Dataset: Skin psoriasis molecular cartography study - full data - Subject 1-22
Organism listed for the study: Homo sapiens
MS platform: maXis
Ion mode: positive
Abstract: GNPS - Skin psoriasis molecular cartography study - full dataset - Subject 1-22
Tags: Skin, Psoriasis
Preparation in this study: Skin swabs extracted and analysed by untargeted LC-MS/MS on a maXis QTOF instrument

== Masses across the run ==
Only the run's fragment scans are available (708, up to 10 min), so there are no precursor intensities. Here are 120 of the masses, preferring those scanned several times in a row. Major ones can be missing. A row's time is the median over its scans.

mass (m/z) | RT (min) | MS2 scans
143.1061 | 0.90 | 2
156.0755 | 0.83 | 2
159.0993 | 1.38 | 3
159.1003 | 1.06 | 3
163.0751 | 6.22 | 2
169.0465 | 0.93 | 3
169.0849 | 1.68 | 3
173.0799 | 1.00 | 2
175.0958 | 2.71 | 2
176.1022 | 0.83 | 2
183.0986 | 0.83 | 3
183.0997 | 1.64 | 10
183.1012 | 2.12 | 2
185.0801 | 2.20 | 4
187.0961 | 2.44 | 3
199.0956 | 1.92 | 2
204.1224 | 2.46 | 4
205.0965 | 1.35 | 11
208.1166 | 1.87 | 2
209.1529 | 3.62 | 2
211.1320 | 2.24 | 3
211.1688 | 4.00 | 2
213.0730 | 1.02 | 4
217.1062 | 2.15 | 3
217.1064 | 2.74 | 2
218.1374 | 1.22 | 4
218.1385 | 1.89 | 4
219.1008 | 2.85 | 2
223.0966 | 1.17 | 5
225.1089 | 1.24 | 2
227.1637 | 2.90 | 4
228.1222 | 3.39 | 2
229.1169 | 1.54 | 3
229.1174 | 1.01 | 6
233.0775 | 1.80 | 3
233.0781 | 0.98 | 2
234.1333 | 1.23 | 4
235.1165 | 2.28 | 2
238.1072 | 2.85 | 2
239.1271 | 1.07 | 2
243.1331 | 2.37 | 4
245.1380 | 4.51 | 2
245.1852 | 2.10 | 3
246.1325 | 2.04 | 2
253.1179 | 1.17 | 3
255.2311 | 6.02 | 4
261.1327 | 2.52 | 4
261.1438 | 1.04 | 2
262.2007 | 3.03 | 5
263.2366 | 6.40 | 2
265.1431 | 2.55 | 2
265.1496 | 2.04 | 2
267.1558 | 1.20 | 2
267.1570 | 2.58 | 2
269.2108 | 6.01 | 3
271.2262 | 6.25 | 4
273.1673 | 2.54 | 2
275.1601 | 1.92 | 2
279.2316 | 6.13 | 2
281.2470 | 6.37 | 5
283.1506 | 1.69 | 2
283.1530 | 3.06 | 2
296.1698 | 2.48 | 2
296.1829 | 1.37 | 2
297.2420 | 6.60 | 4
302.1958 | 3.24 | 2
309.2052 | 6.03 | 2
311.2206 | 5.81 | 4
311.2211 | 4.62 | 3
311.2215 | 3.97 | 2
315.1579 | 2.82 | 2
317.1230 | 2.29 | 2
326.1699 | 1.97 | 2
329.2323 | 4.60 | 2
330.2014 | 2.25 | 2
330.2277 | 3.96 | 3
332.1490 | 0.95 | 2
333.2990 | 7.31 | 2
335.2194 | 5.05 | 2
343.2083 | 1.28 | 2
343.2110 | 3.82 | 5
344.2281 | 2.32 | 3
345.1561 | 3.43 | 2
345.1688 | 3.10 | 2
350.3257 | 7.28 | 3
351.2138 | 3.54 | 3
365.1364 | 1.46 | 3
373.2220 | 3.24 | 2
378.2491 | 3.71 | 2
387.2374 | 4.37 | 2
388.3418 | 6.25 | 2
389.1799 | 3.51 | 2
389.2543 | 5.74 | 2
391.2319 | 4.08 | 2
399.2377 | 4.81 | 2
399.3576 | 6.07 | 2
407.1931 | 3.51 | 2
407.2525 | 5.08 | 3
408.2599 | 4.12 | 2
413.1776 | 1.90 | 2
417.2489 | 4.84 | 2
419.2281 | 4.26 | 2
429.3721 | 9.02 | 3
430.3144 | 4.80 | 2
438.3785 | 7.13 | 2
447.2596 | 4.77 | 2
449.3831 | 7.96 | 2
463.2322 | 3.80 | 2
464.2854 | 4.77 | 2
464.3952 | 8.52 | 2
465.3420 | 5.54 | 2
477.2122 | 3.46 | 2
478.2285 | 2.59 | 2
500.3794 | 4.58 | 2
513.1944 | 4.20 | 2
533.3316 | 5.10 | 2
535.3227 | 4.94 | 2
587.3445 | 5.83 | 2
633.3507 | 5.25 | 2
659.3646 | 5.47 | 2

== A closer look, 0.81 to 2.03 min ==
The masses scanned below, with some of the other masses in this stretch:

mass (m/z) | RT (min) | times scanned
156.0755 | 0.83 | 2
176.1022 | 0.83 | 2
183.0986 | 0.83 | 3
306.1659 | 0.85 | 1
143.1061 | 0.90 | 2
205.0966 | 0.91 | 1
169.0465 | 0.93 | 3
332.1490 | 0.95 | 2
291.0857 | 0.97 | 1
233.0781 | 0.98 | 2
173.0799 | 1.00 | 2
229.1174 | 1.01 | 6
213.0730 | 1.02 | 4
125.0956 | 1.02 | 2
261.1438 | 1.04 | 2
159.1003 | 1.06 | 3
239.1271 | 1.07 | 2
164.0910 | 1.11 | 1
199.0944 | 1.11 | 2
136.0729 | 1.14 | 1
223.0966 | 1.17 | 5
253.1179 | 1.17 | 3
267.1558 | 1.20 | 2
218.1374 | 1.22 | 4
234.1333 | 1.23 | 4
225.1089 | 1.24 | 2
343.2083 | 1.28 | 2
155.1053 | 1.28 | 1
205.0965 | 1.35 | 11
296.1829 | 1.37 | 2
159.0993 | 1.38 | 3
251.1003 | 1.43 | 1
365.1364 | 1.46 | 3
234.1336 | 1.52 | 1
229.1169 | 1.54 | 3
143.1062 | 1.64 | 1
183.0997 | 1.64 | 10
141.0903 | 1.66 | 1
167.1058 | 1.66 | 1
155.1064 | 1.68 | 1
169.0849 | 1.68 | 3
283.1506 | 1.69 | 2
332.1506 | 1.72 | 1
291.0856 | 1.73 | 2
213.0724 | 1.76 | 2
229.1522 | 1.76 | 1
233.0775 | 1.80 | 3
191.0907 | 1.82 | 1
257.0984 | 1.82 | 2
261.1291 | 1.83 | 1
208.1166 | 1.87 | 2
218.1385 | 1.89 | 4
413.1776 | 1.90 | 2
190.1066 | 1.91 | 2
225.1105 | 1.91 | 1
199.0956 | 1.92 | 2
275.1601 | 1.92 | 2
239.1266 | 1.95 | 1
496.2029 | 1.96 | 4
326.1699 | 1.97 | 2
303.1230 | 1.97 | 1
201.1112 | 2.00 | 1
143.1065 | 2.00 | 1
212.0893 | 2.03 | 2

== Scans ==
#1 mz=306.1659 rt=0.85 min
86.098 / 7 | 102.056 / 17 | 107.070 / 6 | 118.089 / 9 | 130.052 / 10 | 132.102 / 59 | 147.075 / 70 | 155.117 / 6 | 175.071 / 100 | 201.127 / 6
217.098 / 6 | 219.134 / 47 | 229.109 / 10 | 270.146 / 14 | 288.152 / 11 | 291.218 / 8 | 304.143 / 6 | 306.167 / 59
Fragments: 219.134 C9H19N2O4+, 175.071 C6H11N2O4+, 147.075 C5H11N2O3+, 132.102 C6H14NO2+. C12H24N3O6+; most likely C12H23N3O6 as [M+H]+. No structure assigned. (p = 0.94) Likely class: Polypeptides.

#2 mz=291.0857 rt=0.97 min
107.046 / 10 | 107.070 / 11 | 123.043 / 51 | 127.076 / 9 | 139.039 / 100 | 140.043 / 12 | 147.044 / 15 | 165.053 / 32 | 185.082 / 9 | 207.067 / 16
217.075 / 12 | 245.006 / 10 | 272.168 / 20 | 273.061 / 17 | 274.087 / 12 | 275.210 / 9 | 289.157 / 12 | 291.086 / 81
Peaks explained: 165.053 C9H9O3+, 139.039 C7H7O3+, 123.043 C7H7O2+. Ion formula C15H15O6+; adduct and structure open. (p = 1.00). Likely class: Flavonoids.
Possible structures for C15H14O6 [M+H]+ (probability):
26% epicatechin, Oc1cc(O)c2c(c1)OC(c1ccc(O)c(O)c1)C(O)C2
9% 2-(2,3-dihydroxyphenyl)-3,4-dihydro-2H-chromene-3,5,7-triol, Oc1cc(O)c2c(c1)OC(c1cccc(O)c1O)C(O)C2
4% 3`,4,4`,5,7-Pentahydroxyflavan, Oc1cc(O)c2c(c1)OC(c1ccc(O)c(O)c1)CC2O
3% 2-(4-hydroxyphenyl)-2,4-dihydrochromene-3,3,5,7-tetrol, Oc1ccc(C2Oc3cc(O)cc(O)c3CC2(O)O)cc1
58% something else

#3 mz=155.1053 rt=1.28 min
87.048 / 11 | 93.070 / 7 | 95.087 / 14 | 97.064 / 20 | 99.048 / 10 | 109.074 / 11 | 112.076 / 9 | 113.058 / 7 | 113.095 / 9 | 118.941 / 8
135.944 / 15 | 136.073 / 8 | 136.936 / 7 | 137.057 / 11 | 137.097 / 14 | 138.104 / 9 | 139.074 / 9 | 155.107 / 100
Neutral losses: C2H2O to 113.095, C3H6 to 113.058. Best ion formula, uncertain: C9H15O2+. A better scan would help confirm this.

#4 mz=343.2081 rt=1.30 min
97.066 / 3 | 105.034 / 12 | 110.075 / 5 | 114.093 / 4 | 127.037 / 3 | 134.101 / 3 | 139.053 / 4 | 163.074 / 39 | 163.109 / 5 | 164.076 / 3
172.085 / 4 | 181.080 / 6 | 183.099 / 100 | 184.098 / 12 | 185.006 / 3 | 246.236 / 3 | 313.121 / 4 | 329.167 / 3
Assigned product ions: 183.099 C8H16NaO3+, 105.034 C7H5O+. Ion formula C16H32NaO6+; adduct and structure open. (p = 0.97)

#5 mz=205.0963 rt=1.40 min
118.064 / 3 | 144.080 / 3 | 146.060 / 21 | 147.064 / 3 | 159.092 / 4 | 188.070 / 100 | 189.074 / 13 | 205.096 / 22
Peaks explained: 188.070 C11H10NO2+, 159.092 C10H11N2+, 146.060 C9H8NO+. Ion formula C11H13N2O2+; adduct and structure open. (p = 1.00) Likely class: Indoles and derivatives.

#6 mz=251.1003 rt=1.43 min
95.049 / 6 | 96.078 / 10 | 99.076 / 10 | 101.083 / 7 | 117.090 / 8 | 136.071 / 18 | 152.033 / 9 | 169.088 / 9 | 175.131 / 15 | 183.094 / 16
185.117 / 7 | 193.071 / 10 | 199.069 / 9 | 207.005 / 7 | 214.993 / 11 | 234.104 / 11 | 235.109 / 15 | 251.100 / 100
Best ion formula, uncertain: C10H16N2NaO4+. This ion alone may not settle the call.

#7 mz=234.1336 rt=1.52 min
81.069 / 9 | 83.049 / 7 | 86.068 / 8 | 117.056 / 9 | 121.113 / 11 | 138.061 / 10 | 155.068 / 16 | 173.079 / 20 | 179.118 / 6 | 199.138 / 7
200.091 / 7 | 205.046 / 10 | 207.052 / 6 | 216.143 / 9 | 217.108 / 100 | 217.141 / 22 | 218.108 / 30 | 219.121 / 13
Neutral losses: NH3 to 217.108. Assigned ions: 217.108 C10H17O5+, 83.049 C5H7O+, 81.069 C6H9+. Ion formula C10H20NO5+; adduct and structure open.

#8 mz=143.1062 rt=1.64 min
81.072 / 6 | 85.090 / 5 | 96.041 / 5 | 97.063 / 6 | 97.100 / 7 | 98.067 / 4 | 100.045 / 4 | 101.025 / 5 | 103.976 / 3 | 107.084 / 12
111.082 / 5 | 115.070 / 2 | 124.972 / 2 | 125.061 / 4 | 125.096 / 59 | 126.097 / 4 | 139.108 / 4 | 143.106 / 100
Neutral losses: H2O to 125.096, CH2O2 to 97.100. C8H15O2+; most likely C8H14O2 as [M+H]+. No structure assigned. A better scan would help confirm this. (p = 0.90).
Possible structures for C8H14O2 [M+H]+ (probability):
9% gamma-Octanolactone, CCCCC1CCC(=O)O1
4% 3,6-Octanedione, CCC(=O)CCC(=O)CC
3% 6-methylheptane-2,5-dione, CC(=O)CCC(=O)C(C)C
3% 3-methylheptane-2,6-dione, CC(=O)CCC(C)C(C)=O
3% 2,5-Octanedione, CCCC(=O)CCC(C)=O
78% something else

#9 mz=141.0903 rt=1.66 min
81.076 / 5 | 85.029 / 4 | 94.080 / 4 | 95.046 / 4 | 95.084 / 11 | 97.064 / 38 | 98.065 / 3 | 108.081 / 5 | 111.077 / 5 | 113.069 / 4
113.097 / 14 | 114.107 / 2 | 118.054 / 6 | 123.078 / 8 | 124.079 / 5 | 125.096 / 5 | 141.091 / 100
Neutral losses: CH2O2 to 95.084. Ion formula C8H13O2+; adduct and structure open. A better scan would help confirm this. (p = 0.97)

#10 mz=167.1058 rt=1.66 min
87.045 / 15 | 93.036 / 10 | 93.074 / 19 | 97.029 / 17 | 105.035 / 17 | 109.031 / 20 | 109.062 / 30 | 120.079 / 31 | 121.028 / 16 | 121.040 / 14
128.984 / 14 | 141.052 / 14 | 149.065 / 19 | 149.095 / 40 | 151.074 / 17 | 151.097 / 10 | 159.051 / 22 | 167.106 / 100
Neutral losses: H2O to 149.095. Fragments with one fitting formula: 87.045 C4H7O2+. No formula scored well. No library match.

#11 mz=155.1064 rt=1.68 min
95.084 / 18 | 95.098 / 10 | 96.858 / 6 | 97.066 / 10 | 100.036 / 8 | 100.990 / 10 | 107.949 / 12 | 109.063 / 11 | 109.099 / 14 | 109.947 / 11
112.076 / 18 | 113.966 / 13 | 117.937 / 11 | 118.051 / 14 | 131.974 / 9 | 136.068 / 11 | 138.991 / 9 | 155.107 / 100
Ion formula C9H15O2+; adduct and structure open.

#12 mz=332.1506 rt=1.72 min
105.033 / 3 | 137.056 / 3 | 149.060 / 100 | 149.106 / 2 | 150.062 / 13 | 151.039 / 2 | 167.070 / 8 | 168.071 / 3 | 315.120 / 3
Peaks explained: 167.070 C9H11O3+, 149.060 C9H9O2+. Likely Diethylene glycol dibenzoate, O=C(OCCOCCOC(=O)c1ccccc1)c1ccccc1 (C18H18O5, [M+NH4]+). (p = 0.72). Likely class: Benzene and substituted derivatives.
Possible structures for C18H18O5 [M+NH4]+ (probability):
72% Diethylene glycol dibenzoate, O=C(OCCOCCOC(=O)c1ccccc1)c1ccccc1
28% something else

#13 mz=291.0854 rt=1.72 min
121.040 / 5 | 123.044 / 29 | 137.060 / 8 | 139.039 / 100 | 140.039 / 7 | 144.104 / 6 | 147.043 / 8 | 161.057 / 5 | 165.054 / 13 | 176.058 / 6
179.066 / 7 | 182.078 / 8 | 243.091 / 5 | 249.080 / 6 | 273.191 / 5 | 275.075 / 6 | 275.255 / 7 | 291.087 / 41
Fragment formulas: 165.054 C9H9O3+, 139.039 C7H7O3+, 123.044 C7H7O2+. C15H15O6+; most likely C15H14O6 as [M+H]+. No structure assigned. (p = 0.79) Likely class: Flavonoids.

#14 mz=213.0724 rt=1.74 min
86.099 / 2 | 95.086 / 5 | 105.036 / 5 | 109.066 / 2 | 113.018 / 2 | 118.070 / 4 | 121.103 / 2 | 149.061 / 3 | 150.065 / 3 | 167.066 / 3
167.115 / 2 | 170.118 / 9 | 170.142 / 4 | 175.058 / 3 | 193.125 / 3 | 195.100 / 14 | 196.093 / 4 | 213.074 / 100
Neutral losses: CH2O2 to 167.066. Best ion formula, uncertain: C8H14NaO5+. This ion alone may not settle the call.

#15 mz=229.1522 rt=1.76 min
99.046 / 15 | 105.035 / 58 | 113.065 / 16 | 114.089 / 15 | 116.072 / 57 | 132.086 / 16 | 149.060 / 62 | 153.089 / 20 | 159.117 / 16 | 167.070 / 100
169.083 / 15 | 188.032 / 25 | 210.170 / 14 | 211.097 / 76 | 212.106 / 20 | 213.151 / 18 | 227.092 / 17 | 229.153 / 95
No formula scored well. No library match.

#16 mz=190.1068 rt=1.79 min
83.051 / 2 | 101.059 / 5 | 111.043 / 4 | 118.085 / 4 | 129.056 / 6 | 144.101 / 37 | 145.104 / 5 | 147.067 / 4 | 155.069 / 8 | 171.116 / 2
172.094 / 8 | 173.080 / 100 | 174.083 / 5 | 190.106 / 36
Assigned product ions: 173.080 C8H13O4+, 155.069 C8H11O3+, 144.101 C7H14NO2+. Ion formula C8H16NO4+; adduct and structure open. (p = 1.00)

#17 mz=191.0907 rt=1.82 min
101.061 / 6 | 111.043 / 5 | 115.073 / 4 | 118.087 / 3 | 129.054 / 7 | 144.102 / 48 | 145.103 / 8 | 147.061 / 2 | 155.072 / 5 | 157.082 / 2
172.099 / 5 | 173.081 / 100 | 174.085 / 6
Neutral losses: H2O to 173.081. Best ion formula, uncertain: C8H15O5+. A better scan would help confirm this. (p = 0.81)

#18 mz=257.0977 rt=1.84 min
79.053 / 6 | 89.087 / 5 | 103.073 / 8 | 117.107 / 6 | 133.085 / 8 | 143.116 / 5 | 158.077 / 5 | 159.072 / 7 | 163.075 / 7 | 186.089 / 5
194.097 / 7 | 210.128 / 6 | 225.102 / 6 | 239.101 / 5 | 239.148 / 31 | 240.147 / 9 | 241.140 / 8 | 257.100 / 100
No formula scored well. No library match.

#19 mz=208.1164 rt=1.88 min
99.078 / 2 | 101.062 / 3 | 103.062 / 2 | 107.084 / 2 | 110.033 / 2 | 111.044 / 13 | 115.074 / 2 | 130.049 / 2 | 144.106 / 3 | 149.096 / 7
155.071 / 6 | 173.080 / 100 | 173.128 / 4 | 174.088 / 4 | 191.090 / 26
Fragment formulas: 191.090 C8H15O5+, 173.080 C8H13O4+, 155.071 C8H11O3+, 111.044 C6H7O2+. C8H18NO5+; most likely C8H14O5 as [M+NH4]+. No structure assigned. (p = 0.94).
Possible structures for C8H14O5 [M+NH4]+ (probability):
48% 6-(2-hydroxyethoxy)-6-oxohexanoic acid, O=C(O)CCCCC(=O)OCCO
52% something else

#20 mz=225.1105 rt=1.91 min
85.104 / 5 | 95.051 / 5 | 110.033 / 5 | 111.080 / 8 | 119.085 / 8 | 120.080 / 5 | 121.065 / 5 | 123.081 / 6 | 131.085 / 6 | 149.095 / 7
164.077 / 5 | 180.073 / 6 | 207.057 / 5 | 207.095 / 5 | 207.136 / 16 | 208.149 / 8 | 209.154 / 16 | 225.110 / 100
Fragments with one fitting formula: 131.085 C10H11+, 119.085 C9H11+. No formula scored well. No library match.

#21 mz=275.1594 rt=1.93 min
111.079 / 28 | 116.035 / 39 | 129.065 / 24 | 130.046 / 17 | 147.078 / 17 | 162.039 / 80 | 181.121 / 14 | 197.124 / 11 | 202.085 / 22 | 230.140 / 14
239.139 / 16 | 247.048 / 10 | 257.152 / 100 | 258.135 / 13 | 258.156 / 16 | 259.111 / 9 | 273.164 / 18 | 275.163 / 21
Neutral losses: 2 H2O to 239.139. Assigned product ions: 162.039 C5H8NO5+, 116.035 C4H6NO3+. Best ion formula, uncertain: C12H23N2O5+. (p = 0.60).
Possible structures for C12H22N2O5 [M+H]+ (probability):
7% N(2)-(3-hydroxy-3-methylhexanoyl)-glutamine, CCCC(C)(O)CC(=O)NC(CCC(N)=O)C(=O)O
4% NC(=O)CCC(NC(=O)CCCCCCO)C(=O)O (in silico)
89% something else

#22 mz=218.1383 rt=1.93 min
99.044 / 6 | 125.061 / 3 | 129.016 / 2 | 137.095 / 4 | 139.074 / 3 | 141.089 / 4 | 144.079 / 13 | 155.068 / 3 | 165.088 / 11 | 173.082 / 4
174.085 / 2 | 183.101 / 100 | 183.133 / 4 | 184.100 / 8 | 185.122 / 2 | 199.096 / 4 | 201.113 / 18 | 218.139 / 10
Neutral losses: H2O + NH3 to 183.101. C10H20NO4+; most likely C10H16O4 as [M+NH4]+. No structure assigned. A better scan would help confirm this. (p = 0.92).
Possible structures for C10H16O4 [M+NH4]+ (probability):
6% 6,9-dioxo-decanoic acid, CC(=O)CCC(=O)CCCCC(=O)O
4% 2-[1-(carboxymethyl)cyclohexyl]acetic acid, O=C(O)CC1(CC(=O)O)CCCCC1
3% CC12CCC3(C)C(C)(OOC3(C)O1)O2
87% something else

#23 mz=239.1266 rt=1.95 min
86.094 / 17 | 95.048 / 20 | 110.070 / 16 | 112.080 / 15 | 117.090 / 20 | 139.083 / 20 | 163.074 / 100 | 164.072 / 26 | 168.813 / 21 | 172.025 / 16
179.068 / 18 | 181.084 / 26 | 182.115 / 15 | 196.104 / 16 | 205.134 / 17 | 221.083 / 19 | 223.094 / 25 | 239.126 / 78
Best ion formula, uncertain: C13H19O4+. A better scan would help confirm this.

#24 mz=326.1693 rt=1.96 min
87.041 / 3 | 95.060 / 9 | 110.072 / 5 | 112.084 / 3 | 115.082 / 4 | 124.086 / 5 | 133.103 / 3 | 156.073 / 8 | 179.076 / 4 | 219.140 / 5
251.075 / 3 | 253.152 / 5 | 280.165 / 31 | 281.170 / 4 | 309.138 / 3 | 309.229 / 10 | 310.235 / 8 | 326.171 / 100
Neutral losses: CH2O2 to 280.165. Best ion formula, uncertain: C15H24N3O5+. A better scan would help confirm this.

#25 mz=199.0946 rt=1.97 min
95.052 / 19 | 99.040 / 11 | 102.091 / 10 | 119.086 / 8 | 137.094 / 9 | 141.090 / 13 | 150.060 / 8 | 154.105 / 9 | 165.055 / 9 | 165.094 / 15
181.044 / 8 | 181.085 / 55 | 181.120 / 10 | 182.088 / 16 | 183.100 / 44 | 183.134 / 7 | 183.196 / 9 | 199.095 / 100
Neutral losses: H2O to 181.085. Ion formula C10H15O4+; adduct and structure open. A better scan would help confirm this.

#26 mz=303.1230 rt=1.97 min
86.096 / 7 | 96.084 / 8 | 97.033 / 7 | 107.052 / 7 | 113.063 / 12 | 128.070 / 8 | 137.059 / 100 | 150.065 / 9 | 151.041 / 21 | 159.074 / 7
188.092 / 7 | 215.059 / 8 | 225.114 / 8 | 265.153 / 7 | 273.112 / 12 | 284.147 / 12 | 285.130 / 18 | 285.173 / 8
Fragment formulas: 273.112 C16H17O4+, 137.059 C8H9O2+. Ion formula C17H19O5+; adduct and structure open. (p = 0.93)

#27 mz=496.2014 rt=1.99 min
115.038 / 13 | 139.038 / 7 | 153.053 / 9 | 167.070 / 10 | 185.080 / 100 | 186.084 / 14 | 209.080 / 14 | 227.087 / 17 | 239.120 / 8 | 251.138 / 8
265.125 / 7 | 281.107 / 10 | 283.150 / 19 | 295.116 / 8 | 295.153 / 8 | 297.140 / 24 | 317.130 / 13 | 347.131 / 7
Fragments: 209.080 C11H13O4+, 185.080 C9H13O4+. Ion formula C20H34NO13+; adduct and structure open. (p = 0.98)

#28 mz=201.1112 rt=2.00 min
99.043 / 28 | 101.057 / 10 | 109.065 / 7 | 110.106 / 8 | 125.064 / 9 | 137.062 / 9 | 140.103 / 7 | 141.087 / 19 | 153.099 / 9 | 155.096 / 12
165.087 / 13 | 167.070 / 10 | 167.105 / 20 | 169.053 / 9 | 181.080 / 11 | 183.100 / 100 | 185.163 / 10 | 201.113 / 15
Neutral losses: H2O to 183.100. Assigned product ions: 167.070 C9H11O3+, 109.065 C7H9O+, 99.043 C5H7O2+. Best ion formula, uncertain: C10H17O4+.

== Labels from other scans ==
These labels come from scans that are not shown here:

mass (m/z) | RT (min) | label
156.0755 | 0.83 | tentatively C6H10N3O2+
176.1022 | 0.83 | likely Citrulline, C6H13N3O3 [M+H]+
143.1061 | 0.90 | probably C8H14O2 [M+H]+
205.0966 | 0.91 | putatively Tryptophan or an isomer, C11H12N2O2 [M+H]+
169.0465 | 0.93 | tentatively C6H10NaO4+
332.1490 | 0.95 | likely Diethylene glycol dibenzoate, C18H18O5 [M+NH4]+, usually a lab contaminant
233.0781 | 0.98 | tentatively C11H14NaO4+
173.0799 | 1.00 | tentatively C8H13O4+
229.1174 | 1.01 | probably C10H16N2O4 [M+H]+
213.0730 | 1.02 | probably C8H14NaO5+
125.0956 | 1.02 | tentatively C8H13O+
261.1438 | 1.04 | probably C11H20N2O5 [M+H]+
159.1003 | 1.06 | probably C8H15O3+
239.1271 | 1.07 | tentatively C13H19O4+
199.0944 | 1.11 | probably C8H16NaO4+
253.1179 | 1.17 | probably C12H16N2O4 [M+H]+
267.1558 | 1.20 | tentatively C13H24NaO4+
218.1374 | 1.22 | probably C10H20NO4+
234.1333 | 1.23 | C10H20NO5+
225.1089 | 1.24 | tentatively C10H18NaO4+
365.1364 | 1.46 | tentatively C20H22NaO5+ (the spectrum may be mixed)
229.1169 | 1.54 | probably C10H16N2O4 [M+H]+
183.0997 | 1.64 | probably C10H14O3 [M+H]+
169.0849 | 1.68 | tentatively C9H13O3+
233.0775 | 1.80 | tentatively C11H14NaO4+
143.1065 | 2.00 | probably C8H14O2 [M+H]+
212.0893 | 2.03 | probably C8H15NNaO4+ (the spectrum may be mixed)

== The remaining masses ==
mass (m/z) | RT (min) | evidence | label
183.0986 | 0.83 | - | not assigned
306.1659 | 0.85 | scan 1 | probably C12H23N3O6 [M+H]+
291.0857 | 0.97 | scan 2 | C15H15O6+
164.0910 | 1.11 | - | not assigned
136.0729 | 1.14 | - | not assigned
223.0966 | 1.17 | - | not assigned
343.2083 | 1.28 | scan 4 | C16H32NaO6+
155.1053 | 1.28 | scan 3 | tentatively C9H15O2+
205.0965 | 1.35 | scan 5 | C11H13N2O2+
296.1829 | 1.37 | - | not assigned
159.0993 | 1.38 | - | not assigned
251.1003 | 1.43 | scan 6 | tentatively C10H16N2NaO4+
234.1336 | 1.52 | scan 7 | probably C10H20NO5+
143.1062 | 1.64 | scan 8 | probably C8H14O2 [M+H]+
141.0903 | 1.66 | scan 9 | probably C8H13O2+
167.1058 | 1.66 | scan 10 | not assigned
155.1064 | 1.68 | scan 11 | probably C9H15O2+
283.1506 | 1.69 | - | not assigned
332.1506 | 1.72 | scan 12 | likely Diethylene glycol dibenzoate, C18H18O5 [M+NH4]+, usually a lab contaminant
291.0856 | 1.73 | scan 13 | probably C15H14O6 [M+H]+
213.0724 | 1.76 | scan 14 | tentatively C8H14NaO5+
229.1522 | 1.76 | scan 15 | not assigned
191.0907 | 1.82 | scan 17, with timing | probably [M+H]+ of the molecule that gives 208.1166 (C8H14O5)
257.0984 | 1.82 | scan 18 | not assigned
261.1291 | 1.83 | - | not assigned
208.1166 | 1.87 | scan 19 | probably C8H14O5 [M+NH4]+
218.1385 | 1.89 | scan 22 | probably C10H16O4 [M+NH4]+
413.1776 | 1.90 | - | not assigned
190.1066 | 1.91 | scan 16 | C8H16NO4+
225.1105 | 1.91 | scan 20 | not assigned
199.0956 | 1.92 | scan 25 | probably C10H15O4+
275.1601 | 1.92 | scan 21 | tentatively C12H23N2O5+
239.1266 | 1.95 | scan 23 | tentatively C13H19O4+
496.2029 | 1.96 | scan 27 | C20H34NO13+
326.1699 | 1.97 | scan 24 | tentatively C15H24N3O5+
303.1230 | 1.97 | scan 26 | C17H19O5+
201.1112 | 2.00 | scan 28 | tentatively C10H17O4+

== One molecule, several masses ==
- At 1.87 min, 2 masses probably come from one molecule, C8H14O5: 208.1166 [M+NH4]+ and 191.0907 [M+H]+.